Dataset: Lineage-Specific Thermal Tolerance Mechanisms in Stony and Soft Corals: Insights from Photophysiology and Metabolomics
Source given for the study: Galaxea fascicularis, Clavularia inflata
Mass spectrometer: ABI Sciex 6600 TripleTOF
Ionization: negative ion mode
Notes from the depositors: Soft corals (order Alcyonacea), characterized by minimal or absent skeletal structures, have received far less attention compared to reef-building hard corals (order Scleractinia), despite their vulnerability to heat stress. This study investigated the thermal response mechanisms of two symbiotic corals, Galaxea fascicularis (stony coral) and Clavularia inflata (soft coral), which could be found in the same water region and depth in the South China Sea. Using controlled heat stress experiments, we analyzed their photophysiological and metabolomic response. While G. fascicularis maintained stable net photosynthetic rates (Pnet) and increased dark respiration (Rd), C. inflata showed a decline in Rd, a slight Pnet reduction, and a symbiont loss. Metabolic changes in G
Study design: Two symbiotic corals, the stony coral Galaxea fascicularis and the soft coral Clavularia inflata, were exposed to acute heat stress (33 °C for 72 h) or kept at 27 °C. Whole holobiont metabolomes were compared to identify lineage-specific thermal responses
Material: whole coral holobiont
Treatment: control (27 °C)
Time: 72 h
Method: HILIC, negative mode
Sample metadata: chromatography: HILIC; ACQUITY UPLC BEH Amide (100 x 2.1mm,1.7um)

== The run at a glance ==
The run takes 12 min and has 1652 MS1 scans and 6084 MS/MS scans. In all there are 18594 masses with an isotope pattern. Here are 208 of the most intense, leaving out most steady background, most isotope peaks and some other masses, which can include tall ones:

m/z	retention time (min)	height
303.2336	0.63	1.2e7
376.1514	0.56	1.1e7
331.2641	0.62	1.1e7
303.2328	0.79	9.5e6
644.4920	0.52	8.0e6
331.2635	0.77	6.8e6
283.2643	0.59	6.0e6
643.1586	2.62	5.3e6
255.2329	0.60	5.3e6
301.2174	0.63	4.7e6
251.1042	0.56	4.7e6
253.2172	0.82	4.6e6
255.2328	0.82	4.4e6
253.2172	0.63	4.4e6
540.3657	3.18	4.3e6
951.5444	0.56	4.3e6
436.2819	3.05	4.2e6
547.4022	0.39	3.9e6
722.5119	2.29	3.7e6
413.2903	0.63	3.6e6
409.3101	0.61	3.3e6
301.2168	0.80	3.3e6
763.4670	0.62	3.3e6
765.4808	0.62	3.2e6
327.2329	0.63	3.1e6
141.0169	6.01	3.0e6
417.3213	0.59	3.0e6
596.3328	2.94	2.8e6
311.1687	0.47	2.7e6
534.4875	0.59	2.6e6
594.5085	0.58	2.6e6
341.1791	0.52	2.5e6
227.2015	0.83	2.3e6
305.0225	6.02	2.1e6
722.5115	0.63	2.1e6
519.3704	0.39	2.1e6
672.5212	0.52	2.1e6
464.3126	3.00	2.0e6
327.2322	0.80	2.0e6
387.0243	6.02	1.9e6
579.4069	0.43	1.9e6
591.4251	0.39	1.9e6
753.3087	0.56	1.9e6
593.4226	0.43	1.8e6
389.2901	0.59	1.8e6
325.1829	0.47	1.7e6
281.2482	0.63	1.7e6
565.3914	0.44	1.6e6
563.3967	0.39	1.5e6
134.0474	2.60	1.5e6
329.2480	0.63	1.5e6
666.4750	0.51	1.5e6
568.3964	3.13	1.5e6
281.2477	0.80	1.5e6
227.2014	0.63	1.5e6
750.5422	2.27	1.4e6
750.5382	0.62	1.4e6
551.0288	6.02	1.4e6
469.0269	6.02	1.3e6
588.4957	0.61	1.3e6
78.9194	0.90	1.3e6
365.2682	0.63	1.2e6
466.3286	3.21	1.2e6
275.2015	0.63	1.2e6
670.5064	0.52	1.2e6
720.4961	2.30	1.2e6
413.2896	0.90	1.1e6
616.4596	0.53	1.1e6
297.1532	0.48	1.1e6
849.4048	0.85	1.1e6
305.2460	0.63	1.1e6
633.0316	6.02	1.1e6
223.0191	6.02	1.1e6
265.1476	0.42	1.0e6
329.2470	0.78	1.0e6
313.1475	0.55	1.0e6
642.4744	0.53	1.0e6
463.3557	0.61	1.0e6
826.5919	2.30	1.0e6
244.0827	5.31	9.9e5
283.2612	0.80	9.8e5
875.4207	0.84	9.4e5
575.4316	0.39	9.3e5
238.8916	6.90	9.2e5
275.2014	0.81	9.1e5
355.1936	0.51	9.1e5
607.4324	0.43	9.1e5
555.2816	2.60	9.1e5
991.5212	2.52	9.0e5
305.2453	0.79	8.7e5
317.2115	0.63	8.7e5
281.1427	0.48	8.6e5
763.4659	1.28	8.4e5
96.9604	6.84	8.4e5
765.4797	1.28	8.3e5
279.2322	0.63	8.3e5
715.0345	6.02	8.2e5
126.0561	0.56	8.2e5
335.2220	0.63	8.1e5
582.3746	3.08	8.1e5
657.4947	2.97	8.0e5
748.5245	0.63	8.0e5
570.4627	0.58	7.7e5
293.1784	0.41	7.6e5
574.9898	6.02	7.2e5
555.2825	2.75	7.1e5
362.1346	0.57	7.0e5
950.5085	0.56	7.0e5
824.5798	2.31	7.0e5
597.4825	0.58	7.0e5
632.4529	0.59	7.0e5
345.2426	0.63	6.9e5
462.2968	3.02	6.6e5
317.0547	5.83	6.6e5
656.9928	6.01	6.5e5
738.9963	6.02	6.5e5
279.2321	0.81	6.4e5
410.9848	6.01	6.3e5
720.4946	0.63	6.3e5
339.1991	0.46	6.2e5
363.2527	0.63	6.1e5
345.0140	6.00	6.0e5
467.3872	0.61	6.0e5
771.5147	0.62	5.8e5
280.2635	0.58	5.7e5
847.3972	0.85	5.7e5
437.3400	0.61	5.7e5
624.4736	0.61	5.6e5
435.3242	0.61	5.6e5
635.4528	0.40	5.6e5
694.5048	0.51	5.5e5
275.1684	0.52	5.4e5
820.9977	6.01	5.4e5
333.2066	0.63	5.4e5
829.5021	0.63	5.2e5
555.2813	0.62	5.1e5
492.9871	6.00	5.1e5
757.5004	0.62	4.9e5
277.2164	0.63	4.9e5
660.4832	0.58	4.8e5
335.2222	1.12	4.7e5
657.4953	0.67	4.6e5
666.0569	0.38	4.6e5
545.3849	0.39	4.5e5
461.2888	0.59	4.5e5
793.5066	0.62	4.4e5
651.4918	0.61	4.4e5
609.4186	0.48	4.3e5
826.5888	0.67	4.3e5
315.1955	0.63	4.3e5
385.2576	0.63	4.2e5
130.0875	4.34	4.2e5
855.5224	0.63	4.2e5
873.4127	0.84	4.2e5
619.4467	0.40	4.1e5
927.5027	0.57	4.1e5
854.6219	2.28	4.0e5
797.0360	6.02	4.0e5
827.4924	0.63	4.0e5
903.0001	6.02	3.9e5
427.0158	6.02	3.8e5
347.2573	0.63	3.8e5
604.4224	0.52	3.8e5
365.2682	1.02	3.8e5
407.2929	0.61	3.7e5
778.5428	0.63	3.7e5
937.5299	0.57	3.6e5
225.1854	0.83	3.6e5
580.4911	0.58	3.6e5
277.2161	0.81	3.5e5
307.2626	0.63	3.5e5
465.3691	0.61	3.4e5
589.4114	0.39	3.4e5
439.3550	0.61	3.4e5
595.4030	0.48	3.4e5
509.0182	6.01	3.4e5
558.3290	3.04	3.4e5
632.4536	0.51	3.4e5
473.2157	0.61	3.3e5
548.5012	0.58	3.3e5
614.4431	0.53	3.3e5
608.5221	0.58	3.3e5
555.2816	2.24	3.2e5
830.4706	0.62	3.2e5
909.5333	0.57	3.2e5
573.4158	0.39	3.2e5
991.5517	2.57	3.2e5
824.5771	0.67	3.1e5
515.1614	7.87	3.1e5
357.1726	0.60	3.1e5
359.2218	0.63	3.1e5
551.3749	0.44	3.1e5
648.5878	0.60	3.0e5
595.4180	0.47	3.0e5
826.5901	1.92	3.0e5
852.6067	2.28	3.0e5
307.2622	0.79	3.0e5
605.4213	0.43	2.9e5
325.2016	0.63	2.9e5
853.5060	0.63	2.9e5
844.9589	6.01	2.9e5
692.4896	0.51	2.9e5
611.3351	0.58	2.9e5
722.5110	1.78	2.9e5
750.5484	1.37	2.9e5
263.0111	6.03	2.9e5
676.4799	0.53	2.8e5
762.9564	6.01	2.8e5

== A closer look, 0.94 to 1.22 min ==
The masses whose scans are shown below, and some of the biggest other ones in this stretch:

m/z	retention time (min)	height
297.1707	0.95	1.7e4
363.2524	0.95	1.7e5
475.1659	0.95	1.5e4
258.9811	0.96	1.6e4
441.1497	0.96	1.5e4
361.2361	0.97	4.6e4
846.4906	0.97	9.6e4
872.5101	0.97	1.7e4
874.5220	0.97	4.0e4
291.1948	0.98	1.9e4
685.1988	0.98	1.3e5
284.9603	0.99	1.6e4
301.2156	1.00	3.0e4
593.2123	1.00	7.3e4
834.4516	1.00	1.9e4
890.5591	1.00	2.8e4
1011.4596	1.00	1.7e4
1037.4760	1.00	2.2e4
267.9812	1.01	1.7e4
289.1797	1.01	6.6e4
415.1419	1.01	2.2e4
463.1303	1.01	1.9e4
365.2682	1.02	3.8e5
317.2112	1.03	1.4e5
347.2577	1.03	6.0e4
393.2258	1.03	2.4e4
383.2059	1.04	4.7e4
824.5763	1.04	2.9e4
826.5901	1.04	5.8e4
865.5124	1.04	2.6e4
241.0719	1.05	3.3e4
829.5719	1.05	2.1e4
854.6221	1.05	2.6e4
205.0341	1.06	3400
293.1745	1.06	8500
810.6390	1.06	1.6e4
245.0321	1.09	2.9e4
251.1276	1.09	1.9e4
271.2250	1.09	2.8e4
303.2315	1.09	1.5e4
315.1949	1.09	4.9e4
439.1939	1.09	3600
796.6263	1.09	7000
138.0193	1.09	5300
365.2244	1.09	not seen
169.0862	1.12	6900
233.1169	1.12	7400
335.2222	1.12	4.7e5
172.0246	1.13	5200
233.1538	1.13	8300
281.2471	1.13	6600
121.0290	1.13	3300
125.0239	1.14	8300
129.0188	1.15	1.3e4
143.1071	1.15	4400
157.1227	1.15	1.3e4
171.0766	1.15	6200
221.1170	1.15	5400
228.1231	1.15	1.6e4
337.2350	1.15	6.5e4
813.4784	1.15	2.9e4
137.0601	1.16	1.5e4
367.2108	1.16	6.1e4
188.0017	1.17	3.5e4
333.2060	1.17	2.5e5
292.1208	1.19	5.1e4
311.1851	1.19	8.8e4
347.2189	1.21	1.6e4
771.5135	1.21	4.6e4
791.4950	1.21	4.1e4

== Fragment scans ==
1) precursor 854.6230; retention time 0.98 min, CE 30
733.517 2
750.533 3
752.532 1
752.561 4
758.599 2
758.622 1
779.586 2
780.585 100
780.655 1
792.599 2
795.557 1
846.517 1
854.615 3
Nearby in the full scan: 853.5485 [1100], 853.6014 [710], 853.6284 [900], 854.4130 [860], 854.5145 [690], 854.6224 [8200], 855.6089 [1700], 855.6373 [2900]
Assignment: The ion is C48H89NO9P-. Likely class: Glycerophospholipids.
Peak formulas, by exact mass: 780.585 C45H83NO7P- loss of C3H6O2

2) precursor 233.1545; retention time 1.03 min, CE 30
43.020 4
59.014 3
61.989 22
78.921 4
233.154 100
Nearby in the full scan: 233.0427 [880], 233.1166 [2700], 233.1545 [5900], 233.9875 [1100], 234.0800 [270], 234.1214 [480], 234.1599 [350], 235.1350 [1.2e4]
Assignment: Tentative composition C15H21O2-. A better scan would help confirm this.

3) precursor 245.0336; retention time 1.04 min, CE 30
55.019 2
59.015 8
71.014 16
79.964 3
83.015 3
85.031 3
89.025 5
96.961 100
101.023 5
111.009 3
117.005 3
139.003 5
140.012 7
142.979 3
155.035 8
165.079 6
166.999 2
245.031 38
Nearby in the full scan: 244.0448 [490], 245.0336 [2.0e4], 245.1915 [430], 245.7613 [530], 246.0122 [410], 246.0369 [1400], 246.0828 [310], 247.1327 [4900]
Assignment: Tentative composition C6H13O8S-.
Peak formulas, by exact mass: 71.014 C3H3O2-; 89.025 C3H5O3-; 96.961 HO4S-; 101.023 C4H5O3-; 245.031 precursor

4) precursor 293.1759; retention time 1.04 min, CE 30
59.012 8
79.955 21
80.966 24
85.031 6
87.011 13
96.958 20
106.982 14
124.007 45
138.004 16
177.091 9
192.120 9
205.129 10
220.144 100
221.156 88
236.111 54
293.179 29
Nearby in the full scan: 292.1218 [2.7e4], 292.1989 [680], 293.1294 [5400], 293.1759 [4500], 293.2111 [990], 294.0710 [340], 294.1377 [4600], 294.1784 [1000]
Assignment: The ion is C17H25O4-. A better scan would help confirm this. The spectrum may be mixed.

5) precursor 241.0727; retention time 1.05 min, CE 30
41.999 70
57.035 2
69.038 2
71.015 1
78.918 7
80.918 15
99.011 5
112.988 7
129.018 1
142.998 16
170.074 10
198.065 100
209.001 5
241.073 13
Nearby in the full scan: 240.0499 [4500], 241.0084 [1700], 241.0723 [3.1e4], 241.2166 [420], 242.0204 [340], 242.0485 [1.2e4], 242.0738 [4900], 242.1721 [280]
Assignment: The ion is C12H9N4O2-. A better scan would help confirm this. Much of the strong signal is not assigned to this ion.

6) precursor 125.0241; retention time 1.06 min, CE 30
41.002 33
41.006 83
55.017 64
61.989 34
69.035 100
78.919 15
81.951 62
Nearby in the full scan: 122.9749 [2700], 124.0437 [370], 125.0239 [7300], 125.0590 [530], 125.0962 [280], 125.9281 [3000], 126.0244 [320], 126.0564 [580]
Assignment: Tentative composition C6H5O3-. A better scan would help confirm this. Much of the strong signal is not assigned to this ion.

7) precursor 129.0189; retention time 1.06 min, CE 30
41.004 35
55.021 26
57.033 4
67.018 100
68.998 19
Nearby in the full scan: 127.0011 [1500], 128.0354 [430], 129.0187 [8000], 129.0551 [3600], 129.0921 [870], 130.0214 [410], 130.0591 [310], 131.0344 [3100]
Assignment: The ion is C5H5O4-.
Peak formulas, by exact mass: 41.004 C2HO- loss of C3H4O3; 67.018 C4H3O- loss of CH2O3; 68.998 C3HO2- loss of C2H4O2

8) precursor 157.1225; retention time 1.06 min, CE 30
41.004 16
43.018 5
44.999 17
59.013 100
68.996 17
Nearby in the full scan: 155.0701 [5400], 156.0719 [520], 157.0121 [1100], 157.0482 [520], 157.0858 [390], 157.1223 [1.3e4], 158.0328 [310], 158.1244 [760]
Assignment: Likely formula C9H18O2 ([M-H]-, ion C9H17O2-).
Structure candidates for C9H18O2 [M-H]-, most likely first: Heptyl acetate, CCCCCCCOC(C)=O: 0.32; something else: 0.68
Peak formulas, by exact mass: 41.004 C2HO-; 43.018 C2H3O-; 44.999 CHO2-; 59.013 C2H3O2- loss of C7H14

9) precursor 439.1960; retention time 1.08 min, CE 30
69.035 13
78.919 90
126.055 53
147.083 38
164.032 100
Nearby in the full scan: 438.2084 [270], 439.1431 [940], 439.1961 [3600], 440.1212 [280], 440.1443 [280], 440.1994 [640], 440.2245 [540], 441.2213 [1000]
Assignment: Tentative composition C20H30F3O7-. This ion alone may not settle the call.
Peak formulas, by exact mass: 69.035 C4H5O-; 147.083 C7H12FO2-

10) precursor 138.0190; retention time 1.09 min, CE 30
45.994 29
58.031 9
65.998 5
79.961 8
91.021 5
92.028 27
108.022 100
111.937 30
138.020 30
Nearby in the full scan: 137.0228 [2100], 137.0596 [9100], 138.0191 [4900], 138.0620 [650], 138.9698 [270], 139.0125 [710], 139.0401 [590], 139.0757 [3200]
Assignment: Tentatively 4-Nitrophenol, O=[N+]([O-])c1ccc(O)cc1 (C6H5NO3, [M-H]-).

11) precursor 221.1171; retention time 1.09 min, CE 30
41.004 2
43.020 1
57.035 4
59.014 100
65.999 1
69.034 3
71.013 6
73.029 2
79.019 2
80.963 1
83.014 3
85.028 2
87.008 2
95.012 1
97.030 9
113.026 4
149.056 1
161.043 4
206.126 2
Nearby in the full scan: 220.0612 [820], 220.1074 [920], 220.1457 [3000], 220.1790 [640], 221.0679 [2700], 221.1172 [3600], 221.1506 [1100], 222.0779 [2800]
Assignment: The ion is C13H17O3-.
Peak formulas, by exact mass: 57.035 C3H5O-; 59.014 C2H3O2-; 71.013 C3H3O2-; 97.030 C5H5O2-

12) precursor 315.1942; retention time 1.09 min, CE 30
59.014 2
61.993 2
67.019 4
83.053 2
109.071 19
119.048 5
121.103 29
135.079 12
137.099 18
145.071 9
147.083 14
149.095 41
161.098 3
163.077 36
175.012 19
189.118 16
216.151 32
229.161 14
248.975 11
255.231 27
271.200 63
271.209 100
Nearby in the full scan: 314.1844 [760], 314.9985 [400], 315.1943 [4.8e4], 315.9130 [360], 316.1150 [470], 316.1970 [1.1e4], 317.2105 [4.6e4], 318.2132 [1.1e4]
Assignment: Tentative composition C20H27O3-. A better scan would help confirm this.

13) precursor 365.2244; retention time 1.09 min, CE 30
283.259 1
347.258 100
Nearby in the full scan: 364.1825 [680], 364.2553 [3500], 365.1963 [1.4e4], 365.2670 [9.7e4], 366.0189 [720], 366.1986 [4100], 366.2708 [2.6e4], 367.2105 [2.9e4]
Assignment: Tentative composition C22H34ClO2-. Much of the strong signal is not assigned to this ion.

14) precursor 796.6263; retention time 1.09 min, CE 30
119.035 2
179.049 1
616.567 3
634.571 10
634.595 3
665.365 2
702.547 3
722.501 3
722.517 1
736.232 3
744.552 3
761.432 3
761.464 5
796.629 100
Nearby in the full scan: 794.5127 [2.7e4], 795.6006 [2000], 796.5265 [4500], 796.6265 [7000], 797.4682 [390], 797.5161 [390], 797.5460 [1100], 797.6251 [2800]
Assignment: Probably HexCer 40:2;O3, C46H87NO9, as [M-H]-.
Peak formulas, by exact mass: 119.035 C4H7O4-; 179.049 C13H7O-; 616.567 C40H74NO3-; 634.571 C44H74O2-•; 634.595 C44H76NO-; 702.547 C39H76NO9- loss of C7H10; 796.629 precursor

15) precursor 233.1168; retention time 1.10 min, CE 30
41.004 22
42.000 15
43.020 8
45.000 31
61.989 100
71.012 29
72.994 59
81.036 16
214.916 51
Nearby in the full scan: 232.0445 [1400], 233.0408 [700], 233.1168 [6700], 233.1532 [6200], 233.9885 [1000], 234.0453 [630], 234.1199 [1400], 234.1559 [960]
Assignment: Fragments with one fitting formula: 43.020 C2H3O-, 41.004 C2HO-. No formula scored well. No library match. The spectrum may be mixed.

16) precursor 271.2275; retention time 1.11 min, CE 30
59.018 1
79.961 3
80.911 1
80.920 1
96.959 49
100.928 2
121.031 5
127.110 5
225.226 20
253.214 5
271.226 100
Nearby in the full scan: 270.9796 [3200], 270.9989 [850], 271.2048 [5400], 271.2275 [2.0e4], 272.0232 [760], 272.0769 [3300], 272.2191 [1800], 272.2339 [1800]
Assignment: Likely formula C16H32O3 ([M-H]-, ion C16H31O3-).

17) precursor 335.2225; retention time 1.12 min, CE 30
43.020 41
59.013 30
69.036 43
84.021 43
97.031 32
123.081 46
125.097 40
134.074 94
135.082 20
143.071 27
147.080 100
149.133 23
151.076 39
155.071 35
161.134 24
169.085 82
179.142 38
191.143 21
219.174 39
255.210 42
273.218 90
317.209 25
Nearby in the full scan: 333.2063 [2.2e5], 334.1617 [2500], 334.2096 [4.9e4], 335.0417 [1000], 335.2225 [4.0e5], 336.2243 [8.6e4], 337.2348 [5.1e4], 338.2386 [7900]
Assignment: Likely formula C20H32O4 ([M-H]-, ion C20H31O4-).
Peak formulas, by exact mass: 43.020 C2H3O-; 59.013 C2H3O2-; 69.036 C4H5O-; 97.031 C5H5O2-; 123.081 C8H11O-; 125.097 C8H13O-; 134.074 C9H10O-•; 135.082 C9H11O-; 143.071 C7H11O3-; 147.080 C10H11O-; 149.133 C11H17-; 151.076 C9H11O2-; 155.071 C8H11O3-; 161.134 C12H17-; 191.143 C13H19O-; 219.174 C15H23O-; 255.210 C19H27- loss of CH4O4

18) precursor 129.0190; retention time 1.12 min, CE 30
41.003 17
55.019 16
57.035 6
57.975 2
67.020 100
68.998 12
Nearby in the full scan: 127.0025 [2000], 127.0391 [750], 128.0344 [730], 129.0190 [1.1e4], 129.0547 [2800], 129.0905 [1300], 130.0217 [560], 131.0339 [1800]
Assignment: The ion is C5H5O4-. A better scan would help confirm this.
Peak formulas, by exact mass: 41.003 C2HO- loss of C3H4O3; 55.019 C3H3O- loss of C2H2O3; 57.035 C3H5O- loss of C2O3; 67.020 C4H3O- loss of CH2O3; 68.998 C3HO2- loss of C2H4O2

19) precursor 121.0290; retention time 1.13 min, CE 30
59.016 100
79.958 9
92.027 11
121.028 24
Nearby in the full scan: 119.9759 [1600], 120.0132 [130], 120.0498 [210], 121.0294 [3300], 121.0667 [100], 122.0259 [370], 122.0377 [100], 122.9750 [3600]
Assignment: Tentative composition C7H5O2-. A better scan would help confirm this. Much of the strong signal is not assigned to this ion.

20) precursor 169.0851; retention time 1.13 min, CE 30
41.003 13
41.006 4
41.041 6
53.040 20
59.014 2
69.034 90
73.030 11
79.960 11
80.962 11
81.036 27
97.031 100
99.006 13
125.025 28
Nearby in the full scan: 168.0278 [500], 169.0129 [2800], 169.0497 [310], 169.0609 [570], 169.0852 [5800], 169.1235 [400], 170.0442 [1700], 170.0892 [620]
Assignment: Tentative composition C9H13O3-. Possibly formed in the source. Much of the strong signal is not assigned to this ion.

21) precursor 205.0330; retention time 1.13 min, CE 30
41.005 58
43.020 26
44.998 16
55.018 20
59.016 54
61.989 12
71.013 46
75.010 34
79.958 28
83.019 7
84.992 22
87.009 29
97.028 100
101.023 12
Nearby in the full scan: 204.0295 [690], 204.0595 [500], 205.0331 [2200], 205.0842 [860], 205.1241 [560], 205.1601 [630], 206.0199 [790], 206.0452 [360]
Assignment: Fragments with one fitting formula: 75.010 C2H3O3-, 55.018 C3H3O-, 43.020 C2H3O-. No formula scored well. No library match. The spectrum may be mixed.

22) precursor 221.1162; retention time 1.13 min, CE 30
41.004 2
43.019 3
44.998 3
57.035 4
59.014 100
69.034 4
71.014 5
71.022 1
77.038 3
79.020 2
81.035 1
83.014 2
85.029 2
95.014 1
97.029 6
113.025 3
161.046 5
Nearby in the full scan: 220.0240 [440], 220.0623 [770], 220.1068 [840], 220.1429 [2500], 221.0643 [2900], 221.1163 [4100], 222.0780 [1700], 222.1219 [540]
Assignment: The ion is C13H17O3-.
Peak formulas, by exact mass: 59.014 C2H3O2-; 71.014 C3H3O2-; 97.029 C5H5O2-

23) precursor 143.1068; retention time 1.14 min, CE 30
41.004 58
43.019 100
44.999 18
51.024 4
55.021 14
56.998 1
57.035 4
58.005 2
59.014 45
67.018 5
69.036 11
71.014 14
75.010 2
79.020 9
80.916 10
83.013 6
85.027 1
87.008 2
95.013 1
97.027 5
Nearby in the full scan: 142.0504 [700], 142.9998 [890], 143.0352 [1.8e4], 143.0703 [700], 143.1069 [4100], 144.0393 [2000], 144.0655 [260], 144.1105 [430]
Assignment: Tentative composition C8H15O2-. The spectrum may be mixed.
Peak formulas, by exact mass: 41.004 C2HO-; 43.019 C2H3O-; 44.999 CHO2- loss of C7H14; 51.024 C4H3-; 57.035 C3H5O- loss of C5H10O; 59.014 C2H3O2- loss of C6H12; 67.018 C4H3O-; 71.014 C3H3O2- loss of C5H12

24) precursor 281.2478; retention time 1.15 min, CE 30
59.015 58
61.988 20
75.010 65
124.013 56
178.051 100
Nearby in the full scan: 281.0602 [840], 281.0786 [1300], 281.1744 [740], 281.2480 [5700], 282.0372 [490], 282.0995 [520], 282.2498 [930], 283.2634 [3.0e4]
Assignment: Tentative composition C18H33O2-.

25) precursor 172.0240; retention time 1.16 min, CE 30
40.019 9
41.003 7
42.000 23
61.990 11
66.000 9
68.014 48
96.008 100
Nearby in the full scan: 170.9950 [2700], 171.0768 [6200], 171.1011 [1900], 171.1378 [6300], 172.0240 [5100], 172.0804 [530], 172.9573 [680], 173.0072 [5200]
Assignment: The ion is C6H6NO5-.
Peak formulas, by exact mass: 40.019 C2H2N-; 41.003 C2HO-; 42.000 CNO-; 68.014 C3H2NO-; 96.008 C4H2NO2- loss of C2H4O3

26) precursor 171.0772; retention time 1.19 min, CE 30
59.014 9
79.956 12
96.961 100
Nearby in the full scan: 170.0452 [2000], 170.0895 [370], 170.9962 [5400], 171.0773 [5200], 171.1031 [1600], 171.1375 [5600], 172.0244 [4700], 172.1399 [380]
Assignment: The ion is C7H11N2O3-. A better scan would help confirm this. Much of the strong signal is not assigned to this ion. The spectrum may be mixed.

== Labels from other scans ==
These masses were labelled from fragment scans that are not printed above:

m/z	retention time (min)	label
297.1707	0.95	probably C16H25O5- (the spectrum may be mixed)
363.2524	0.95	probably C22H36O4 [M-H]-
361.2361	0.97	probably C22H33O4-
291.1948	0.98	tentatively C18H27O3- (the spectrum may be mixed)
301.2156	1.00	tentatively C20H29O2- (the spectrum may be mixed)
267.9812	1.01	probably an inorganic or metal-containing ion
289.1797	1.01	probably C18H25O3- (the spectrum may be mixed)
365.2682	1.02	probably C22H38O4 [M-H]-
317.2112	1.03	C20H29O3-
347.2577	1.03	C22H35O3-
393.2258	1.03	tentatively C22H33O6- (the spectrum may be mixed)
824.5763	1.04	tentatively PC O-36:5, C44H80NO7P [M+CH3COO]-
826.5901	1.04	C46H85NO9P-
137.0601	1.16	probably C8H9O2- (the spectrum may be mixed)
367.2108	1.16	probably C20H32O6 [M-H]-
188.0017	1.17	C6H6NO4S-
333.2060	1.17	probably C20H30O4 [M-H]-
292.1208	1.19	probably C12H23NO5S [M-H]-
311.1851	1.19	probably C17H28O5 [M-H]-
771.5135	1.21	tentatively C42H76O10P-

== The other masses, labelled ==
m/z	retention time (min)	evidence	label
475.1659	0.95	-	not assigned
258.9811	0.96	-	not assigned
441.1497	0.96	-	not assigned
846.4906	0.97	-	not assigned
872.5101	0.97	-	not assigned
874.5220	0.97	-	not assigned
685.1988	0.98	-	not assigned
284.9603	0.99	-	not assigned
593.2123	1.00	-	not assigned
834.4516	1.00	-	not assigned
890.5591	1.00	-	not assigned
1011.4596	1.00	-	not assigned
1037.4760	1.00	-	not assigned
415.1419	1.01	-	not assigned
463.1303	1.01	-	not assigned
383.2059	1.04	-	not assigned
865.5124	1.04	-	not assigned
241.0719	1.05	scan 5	probably C12H9N4O2- (the spectrum may be mixed)
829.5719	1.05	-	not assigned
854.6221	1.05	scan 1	C48H89NO9P-
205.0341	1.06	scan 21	not assigned
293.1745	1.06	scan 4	probably C17H25O4- (the spectrum may be mixed)
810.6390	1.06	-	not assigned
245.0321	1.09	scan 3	tentatively C6H13O8S-
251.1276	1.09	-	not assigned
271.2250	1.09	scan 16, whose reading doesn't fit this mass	not assigned
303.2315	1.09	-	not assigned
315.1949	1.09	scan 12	tentatively C20H27O3-
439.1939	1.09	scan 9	tentatively C20H30F3O7-
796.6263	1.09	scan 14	likely HexCer 40:2;O3, C46H87NO9 [M-H]-
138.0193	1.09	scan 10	tentatively 4-Nitrophenol, C6H5NO3 [M-H]-, usually a lab contaminant
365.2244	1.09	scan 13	tentatively C22H34ClO2- (the spectrum may be mixed) (not in the survey scan, so doubtful)
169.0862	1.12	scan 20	tentatively C9H13O3- (the spectrum may be mixed)
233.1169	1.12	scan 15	not assigned
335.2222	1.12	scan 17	probably C20H32O4 [M-H]-
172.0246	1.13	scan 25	C6H6NO5-
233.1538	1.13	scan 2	tentatively C15H21O2-
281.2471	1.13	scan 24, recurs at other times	tentatively C18H33O2- (perhaps background, or a peak's tail)
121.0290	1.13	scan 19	tentatively C7H5O2- (the spectrum may be mixed)
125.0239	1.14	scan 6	tentatively C6H5O3- (the spectrum may be mixed)
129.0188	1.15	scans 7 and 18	C5H5O4-
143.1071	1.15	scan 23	tentatively C8H15O2- (the spectrum may be mixed)
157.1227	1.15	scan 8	probably C9H18O2 [M-H]-
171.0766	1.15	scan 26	probably C7H11N2O3- (the spectrum may be mixed)
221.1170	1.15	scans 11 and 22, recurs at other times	C13H17O3- (perhaps background, or a peak's tail)
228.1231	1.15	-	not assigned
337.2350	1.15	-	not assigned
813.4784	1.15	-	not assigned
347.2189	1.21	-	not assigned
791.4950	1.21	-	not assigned